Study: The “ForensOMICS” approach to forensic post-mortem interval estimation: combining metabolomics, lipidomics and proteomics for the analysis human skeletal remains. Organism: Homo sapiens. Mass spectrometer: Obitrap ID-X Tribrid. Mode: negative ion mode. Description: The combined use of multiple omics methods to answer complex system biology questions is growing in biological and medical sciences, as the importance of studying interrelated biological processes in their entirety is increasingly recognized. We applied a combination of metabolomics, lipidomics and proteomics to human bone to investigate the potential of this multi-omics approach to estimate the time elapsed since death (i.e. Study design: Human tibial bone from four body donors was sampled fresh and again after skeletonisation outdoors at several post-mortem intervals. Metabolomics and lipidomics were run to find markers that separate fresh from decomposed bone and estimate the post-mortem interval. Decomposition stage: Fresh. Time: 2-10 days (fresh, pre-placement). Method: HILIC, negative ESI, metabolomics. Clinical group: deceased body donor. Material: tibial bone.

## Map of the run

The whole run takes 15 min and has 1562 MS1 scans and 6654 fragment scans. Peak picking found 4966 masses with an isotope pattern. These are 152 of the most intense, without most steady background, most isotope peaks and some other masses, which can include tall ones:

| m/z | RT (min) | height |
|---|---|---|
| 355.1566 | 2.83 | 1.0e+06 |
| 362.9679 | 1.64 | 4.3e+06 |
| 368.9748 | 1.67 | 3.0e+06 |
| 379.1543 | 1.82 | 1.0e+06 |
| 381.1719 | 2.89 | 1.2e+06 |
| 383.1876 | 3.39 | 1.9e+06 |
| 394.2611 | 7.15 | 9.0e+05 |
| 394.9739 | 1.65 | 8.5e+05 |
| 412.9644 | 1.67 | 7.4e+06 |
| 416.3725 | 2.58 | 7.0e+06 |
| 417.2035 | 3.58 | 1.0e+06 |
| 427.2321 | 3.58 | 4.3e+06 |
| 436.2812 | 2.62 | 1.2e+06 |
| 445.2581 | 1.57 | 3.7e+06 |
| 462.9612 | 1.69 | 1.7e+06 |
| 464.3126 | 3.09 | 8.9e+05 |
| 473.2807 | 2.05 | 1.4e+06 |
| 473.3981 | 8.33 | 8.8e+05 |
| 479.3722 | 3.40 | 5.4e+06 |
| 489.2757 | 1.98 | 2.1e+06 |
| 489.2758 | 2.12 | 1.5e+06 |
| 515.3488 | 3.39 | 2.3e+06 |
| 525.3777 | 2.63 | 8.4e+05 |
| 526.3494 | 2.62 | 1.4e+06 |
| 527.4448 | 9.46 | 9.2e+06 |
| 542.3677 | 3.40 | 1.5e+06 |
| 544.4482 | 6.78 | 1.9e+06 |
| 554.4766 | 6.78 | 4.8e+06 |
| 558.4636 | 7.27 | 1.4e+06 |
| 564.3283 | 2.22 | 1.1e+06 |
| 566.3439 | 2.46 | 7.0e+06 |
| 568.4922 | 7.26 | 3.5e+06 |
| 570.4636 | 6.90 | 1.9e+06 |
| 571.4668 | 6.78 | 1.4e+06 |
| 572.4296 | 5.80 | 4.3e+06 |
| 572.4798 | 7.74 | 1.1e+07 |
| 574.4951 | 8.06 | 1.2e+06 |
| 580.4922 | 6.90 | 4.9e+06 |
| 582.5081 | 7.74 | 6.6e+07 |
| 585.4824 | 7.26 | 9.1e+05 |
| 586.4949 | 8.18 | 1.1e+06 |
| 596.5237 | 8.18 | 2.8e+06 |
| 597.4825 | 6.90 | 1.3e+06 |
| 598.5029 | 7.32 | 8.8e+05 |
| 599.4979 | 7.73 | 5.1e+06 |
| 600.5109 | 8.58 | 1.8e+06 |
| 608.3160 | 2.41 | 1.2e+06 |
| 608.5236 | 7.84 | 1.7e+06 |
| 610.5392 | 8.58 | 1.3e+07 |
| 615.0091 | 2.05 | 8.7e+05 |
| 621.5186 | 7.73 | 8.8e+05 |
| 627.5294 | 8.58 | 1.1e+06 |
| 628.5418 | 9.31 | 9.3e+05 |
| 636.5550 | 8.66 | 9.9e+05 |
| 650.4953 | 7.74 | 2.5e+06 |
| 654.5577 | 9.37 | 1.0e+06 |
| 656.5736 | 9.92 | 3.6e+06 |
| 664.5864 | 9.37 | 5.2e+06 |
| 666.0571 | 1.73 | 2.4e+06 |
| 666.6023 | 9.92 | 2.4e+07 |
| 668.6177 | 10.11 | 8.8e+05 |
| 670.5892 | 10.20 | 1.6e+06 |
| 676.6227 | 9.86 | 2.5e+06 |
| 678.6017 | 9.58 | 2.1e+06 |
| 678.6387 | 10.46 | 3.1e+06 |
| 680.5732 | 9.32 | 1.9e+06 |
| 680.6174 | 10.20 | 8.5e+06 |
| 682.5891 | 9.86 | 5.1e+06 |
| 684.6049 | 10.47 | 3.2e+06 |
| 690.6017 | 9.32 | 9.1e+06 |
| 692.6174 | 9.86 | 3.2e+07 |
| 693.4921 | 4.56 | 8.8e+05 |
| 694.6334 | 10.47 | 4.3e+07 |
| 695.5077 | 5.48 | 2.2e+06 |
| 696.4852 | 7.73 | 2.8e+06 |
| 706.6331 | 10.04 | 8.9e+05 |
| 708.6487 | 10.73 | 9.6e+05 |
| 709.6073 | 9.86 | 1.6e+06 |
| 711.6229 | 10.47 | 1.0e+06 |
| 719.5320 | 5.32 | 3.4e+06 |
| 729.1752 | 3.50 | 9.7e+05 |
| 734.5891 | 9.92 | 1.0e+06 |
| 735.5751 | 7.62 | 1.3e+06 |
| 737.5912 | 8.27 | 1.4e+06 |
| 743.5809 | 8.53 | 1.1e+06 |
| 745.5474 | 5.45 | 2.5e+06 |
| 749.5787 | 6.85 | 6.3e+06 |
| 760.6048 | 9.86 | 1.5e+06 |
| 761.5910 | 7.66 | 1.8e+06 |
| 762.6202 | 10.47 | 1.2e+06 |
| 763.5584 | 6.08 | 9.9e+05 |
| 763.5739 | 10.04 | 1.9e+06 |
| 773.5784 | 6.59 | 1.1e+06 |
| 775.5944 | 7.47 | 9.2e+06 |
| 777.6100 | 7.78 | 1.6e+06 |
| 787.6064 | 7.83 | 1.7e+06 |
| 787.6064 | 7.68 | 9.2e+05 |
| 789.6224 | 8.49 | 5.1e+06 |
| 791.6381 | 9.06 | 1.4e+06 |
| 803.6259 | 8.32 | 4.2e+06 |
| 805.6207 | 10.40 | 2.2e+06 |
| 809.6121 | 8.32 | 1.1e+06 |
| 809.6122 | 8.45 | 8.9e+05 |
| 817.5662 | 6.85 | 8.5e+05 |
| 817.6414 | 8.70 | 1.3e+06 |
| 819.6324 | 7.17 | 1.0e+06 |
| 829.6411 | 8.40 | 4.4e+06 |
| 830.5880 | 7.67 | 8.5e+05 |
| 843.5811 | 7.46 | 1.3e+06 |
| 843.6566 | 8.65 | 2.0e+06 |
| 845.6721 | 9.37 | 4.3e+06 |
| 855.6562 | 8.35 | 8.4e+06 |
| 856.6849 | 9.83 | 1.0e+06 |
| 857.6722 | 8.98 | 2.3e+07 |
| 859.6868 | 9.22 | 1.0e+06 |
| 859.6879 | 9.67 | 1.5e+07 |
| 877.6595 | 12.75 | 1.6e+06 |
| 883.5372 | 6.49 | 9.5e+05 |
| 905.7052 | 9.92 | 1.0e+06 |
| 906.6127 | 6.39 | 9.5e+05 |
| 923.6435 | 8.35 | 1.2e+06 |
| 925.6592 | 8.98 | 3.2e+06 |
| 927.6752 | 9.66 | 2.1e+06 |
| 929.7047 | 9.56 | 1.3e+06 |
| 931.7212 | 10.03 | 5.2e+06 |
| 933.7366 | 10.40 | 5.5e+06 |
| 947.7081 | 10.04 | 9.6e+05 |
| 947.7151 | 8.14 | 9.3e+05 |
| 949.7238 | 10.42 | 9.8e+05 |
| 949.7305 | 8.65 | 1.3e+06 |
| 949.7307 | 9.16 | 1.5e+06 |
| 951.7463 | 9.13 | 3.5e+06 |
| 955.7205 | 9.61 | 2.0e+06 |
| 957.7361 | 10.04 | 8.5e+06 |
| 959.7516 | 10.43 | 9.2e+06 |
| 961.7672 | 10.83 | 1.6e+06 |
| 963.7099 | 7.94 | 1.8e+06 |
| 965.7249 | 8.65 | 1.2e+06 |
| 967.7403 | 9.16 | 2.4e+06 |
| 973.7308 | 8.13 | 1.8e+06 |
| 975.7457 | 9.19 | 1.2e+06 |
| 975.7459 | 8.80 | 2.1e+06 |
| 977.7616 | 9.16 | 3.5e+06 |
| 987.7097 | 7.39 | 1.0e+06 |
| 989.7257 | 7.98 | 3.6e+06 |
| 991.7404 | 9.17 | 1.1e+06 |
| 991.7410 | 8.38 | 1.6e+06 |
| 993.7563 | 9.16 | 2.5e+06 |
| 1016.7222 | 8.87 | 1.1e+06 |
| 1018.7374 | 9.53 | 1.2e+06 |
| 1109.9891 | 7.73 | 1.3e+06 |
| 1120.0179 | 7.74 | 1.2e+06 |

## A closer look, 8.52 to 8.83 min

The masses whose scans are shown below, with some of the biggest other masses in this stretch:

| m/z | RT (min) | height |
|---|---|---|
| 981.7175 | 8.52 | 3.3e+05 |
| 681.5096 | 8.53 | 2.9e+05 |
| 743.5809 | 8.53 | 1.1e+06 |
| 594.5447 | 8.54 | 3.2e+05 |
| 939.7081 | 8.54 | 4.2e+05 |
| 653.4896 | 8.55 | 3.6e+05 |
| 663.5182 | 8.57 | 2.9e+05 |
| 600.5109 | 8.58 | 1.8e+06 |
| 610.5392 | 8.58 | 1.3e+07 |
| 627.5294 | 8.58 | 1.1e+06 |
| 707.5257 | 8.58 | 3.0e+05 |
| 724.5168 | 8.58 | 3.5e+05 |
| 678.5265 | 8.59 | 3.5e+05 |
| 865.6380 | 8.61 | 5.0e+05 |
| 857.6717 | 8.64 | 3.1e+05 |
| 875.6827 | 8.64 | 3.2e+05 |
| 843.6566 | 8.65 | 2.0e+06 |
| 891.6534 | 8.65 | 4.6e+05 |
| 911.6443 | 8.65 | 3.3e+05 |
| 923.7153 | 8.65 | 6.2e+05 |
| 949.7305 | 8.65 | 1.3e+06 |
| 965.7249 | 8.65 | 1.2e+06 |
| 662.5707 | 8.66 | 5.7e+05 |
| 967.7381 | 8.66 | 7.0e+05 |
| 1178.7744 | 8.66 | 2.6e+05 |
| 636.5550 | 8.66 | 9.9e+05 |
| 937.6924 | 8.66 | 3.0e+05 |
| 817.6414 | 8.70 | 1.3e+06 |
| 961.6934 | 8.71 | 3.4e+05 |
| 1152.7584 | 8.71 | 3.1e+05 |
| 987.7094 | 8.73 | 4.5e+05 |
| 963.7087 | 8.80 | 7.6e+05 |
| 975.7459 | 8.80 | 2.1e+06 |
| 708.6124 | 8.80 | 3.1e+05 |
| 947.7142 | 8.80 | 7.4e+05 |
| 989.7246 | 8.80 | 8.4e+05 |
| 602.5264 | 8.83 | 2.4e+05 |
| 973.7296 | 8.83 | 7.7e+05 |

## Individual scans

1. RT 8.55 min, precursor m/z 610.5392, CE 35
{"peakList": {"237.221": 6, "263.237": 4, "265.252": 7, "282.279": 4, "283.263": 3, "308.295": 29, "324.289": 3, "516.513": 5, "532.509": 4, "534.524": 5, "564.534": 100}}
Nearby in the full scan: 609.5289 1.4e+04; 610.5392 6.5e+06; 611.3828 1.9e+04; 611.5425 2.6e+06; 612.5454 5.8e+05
Ion formula C37H72NO5-; adduct and structure open.
Assigned peaks: 564.534 C36H70NO3-; 534.524 C35H68NO2-; 516.513 C35H66NO-; 308.295 C20H38NO-; 282.279 C18H36NO-; 265.252 C18H33O-; 237.221 C16H29O-

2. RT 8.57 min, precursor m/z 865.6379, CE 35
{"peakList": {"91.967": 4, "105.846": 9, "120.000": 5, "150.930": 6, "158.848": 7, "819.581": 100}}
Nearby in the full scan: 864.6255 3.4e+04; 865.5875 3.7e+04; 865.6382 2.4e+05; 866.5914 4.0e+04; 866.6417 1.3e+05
Ion formula C47H91N2NaO8P-; adduct and structure open. This ion alone may not settle the call.
Assigned peaks: 819.581 C46H85NaO8P-

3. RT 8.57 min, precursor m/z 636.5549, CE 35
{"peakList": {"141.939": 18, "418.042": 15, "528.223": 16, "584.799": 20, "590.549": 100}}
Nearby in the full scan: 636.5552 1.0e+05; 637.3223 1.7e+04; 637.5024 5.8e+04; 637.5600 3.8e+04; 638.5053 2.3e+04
Ion formula C39H74NO5-; adduct and structure open.
Assigned peaks: 590.549 C38H72NO3-

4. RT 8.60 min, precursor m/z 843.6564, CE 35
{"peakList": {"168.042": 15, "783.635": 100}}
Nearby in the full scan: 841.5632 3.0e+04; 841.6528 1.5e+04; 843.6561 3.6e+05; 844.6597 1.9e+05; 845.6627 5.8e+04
[M+HCOO]- of SM 41:2;O2, C46H91N2O6P.
Assigned peaks: 783.635 C45H88N2O6P-; 168.042 C4H11NO4P-

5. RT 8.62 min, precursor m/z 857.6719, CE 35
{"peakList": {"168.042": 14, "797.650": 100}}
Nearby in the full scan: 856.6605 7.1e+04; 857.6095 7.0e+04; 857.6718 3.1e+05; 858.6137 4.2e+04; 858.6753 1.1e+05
Level 3: SM 42:2;O2 | C47H93N2O6P | [M+HCOO]-.
Assigned peaks: 797.650 C46H90N2O6P-; 168.042 C4H11NO4P-

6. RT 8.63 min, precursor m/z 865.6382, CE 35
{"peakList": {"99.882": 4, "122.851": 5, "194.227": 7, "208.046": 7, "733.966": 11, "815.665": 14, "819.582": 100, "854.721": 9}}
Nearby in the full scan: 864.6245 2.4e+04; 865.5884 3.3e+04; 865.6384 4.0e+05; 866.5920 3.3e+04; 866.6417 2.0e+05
Ion formula C47H91N2NaO8P-; adduct and structure open. This ion alone may not settle the call.
Assigned peaks: 819.582 C46H85NaO8P-

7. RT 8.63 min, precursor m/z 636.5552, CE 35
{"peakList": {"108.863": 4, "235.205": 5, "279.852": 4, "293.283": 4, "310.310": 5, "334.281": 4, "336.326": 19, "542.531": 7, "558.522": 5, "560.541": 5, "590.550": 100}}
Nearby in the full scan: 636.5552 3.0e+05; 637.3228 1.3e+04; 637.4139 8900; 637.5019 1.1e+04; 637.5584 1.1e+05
Ion formula C39H74NO5-; adduct and structure open.
Assigned peaks: 590.550 C38H72NO3-; 560.541 C37H70NO2-; 558.522 C37H68NO2-; 542.531 C37H68NO-; 336.326 C22H42NO-; 310.310 C20H40NO-; 293.283 C20H37O-; 235.205 C16H27O-

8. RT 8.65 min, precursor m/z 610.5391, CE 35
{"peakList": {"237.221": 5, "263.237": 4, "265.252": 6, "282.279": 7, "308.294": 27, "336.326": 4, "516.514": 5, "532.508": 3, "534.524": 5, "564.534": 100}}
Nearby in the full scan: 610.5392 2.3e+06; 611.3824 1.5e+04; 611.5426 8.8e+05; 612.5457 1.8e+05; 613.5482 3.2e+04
Ion formula C37H72NO5-; adduct and structure open. Likely class: Sphingolipids.
Assigned peaks: 564.534 C36H70NO3-; 534.524 C35H68NO2-; 516.514 C35H66NO-; 308.294 C20H38NO-; 282.279 C18H36NO-; 265.252 C18H33O-; 263.237 C18H31O-; 237.221 C16H29O-

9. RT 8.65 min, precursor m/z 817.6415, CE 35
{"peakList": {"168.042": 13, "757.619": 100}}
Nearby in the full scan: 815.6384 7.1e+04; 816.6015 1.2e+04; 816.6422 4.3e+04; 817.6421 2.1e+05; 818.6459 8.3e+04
Level 3: SM 39:1;O2 | C44H89N2O6P | [M+HCOO]-.
Assigned peaks: 757.619 C43H86N2O6P-; 168.042 C4H11NO4P-

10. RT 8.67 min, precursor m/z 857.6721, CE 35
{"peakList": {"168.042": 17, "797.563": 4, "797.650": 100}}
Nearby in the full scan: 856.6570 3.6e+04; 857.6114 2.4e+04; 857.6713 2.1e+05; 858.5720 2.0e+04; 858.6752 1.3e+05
sphingomyelin; SM 42:2;O2; C47H93N2O6P; [M+HCOO]-.
Assigned peaks: 797.650 C46H90N2O6P-; 168.042 C4H11NO4P-

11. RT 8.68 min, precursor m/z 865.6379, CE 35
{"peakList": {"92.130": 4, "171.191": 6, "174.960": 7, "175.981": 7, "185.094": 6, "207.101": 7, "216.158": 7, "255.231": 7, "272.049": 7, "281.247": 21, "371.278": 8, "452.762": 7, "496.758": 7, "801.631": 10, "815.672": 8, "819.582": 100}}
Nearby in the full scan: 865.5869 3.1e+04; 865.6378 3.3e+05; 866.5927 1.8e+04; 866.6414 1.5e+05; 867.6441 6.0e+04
Ion formula C47H91N2NaO8P-; adduct and structure open. This ion alone may not settle the call.
Assigned peaks: 819.582 C46H85NaO8P-; 255.231 C16H31O2-

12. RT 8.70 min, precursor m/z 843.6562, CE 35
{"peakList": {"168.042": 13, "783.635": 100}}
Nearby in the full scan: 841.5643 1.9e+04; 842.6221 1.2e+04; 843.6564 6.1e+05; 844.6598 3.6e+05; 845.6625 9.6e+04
[M+HCOO]- of SM 41:2;O2, C46H91N2O6P.
Assigned peaks: 783.635 C45H88N2O6P-; 168.042 C4H11NO4P-

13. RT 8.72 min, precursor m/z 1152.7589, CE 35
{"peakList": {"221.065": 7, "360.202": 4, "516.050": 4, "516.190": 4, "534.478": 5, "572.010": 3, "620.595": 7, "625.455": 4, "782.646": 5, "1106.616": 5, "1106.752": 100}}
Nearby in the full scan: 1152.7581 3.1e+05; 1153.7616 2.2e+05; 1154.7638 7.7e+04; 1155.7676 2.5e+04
Ion formula C59H110NO20-; adduct and structure open.
Assigned peaks: 1106.752 C58H108NO18-; 782.646 C46H88NO8-; 221.065 C8H13O7-

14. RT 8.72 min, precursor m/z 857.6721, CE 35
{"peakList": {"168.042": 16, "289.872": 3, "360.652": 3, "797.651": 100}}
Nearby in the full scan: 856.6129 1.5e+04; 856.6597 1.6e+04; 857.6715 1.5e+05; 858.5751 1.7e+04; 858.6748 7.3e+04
SM 42:2;O2, C47H93N2O6P, [M+HCOO]-; sphingomyelin by its class-specific fragments.
Assigned peaks: 797.651 C46H90N2O6P-; 168.042 C4H11NO4P-

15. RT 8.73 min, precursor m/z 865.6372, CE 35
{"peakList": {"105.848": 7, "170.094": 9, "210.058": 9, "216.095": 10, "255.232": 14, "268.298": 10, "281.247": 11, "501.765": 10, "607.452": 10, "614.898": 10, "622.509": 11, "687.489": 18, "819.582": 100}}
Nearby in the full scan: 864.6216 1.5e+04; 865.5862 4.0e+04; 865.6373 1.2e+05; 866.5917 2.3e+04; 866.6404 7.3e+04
Ion formula C47H91N2NaO8P-; adduct and structure open. This ion alone may not settle the call.
Assigned peaks: 819.582 C46H85NaO8P-; 268.298 C18H38N-; 255.232 C16H31O2-

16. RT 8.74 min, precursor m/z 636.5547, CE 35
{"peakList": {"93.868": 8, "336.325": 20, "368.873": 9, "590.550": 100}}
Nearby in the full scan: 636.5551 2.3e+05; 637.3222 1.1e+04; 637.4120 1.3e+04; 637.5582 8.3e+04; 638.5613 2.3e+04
Ion formula C39H74NO5-; adduct and structure open.
Assigned peaks: 590.550 C38H72NO3-; 336.325 C22H42NO-

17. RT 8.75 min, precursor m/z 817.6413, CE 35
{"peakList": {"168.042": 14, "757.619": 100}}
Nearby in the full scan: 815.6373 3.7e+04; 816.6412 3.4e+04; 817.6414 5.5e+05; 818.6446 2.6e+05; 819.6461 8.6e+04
[M+HCOO]- of SM 39:1;O2, C44H89N2O6P.
Assigned peaks: 757.619 C43H86N2O6P-; 168.042 C4H11NO4P-

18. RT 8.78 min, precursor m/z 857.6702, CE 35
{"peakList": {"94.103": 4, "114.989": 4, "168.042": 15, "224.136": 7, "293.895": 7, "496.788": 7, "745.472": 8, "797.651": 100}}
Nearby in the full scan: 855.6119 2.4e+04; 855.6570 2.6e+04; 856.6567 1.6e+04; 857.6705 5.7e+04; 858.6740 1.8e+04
Fragments are those of a sphingomyelin. Mass fits SM 42:2;O2, C47H93N2O6P, as [M+HCOO]-.
Assigned peaks: 797.651 C46H90N2O6P-; 168.042 C4H11NO4P-

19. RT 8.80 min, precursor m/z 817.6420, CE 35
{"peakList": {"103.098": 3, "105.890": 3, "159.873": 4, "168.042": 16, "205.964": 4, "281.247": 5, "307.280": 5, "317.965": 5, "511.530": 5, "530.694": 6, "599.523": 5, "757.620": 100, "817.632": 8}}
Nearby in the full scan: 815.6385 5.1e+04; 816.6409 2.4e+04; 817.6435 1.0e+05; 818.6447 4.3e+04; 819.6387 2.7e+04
Level 3: SM 39:1;O2 | C44H89N2O6P | [M+HCOO]-.
Assigned peaks: 817.632 precursor; 757.620 C43H86N2O6P-; 281.247 C18H33O2-; 168.042 C4H11NO4P-

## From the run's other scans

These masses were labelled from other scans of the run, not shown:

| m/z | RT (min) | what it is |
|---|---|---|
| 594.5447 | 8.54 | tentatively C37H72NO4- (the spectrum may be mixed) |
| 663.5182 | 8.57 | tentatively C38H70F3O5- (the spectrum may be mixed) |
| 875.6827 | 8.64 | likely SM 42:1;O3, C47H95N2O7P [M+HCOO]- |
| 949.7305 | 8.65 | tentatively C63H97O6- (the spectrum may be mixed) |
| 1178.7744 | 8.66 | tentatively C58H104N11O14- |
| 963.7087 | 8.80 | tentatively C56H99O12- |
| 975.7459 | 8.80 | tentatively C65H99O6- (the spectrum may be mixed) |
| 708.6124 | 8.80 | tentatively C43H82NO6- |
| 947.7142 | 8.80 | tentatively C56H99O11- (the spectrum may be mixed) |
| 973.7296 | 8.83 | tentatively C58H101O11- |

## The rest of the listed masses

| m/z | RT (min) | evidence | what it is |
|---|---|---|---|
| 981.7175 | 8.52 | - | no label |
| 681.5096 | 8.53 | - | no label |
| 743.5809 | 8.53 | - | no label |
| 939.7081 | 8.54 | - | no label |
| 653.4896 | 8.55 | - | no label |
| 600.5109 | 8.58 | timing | probably [M+Cl]- of the molecule that gives 610.5392 (C36H71NO3) |
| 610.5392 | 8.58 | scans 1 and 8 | C37H72NO5-, which with 600.5109, 627.5294 and 678.5265 fits [M+HCOO]- of C36H71NO3 |
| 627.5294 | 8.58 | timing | probably [M+NO3]- of the molecule that gives 610.5392 (C36H71NO3) |
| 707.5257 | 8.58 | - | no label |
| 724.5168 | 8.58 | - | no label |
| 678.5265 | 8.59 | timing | probably [M+HCOO+HCOONa]- of the molecule that gives 610.5392 (C36H71NO3) |
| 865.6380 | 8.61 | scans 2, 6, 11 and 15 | probably C47H91N2NaO8P- |
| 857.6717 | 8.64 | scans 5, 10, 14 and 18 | SM 42:2;O2, C47H93N2O6P [M+HCOO]- |
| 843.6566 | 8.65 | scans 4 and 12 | SM 41:2;O2, C46H91N2O6P [M+HCOO]- |
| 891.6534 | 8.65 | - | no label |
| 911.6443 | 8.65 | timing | probably [M+HCOO+HCOONa]- of the molecule that gives 843.6566 (SM 41:2;O2) |
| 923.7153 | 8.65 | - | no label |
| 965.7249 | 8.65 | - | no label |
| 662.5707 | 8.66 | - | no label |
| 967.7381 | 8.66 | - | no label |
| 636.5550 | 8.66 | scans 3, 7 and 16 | C39H74NO5- |
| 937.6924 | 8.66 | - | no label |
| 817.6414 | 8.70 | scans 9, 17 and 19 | SM 39:1;O2, C44H89N2O6P [M+HCOO]- |
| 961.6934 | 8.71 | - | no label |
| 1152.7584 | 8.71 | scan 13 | C59H110NO20- |
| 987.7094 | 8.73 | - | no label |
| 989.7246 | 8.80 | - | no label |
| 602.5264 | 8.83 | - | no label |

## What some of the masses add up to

- At 8.58 min, 4 masses probably come from one molecule, C36H71NO3: 610.5392 [M+HCOO]-, 600.5109 [M+Cl]-, 627.5294 [M+NO3]- and 678.5265 [M+HCOO+HCOONa]-.
- At 8.65 min, 2 masses probably come from one molecule, SM 41:2;O2 (C46H91N2O6P): 843.6566 [M+HCOO]- and 911.6443 [M+HCOO+HCOONa]-.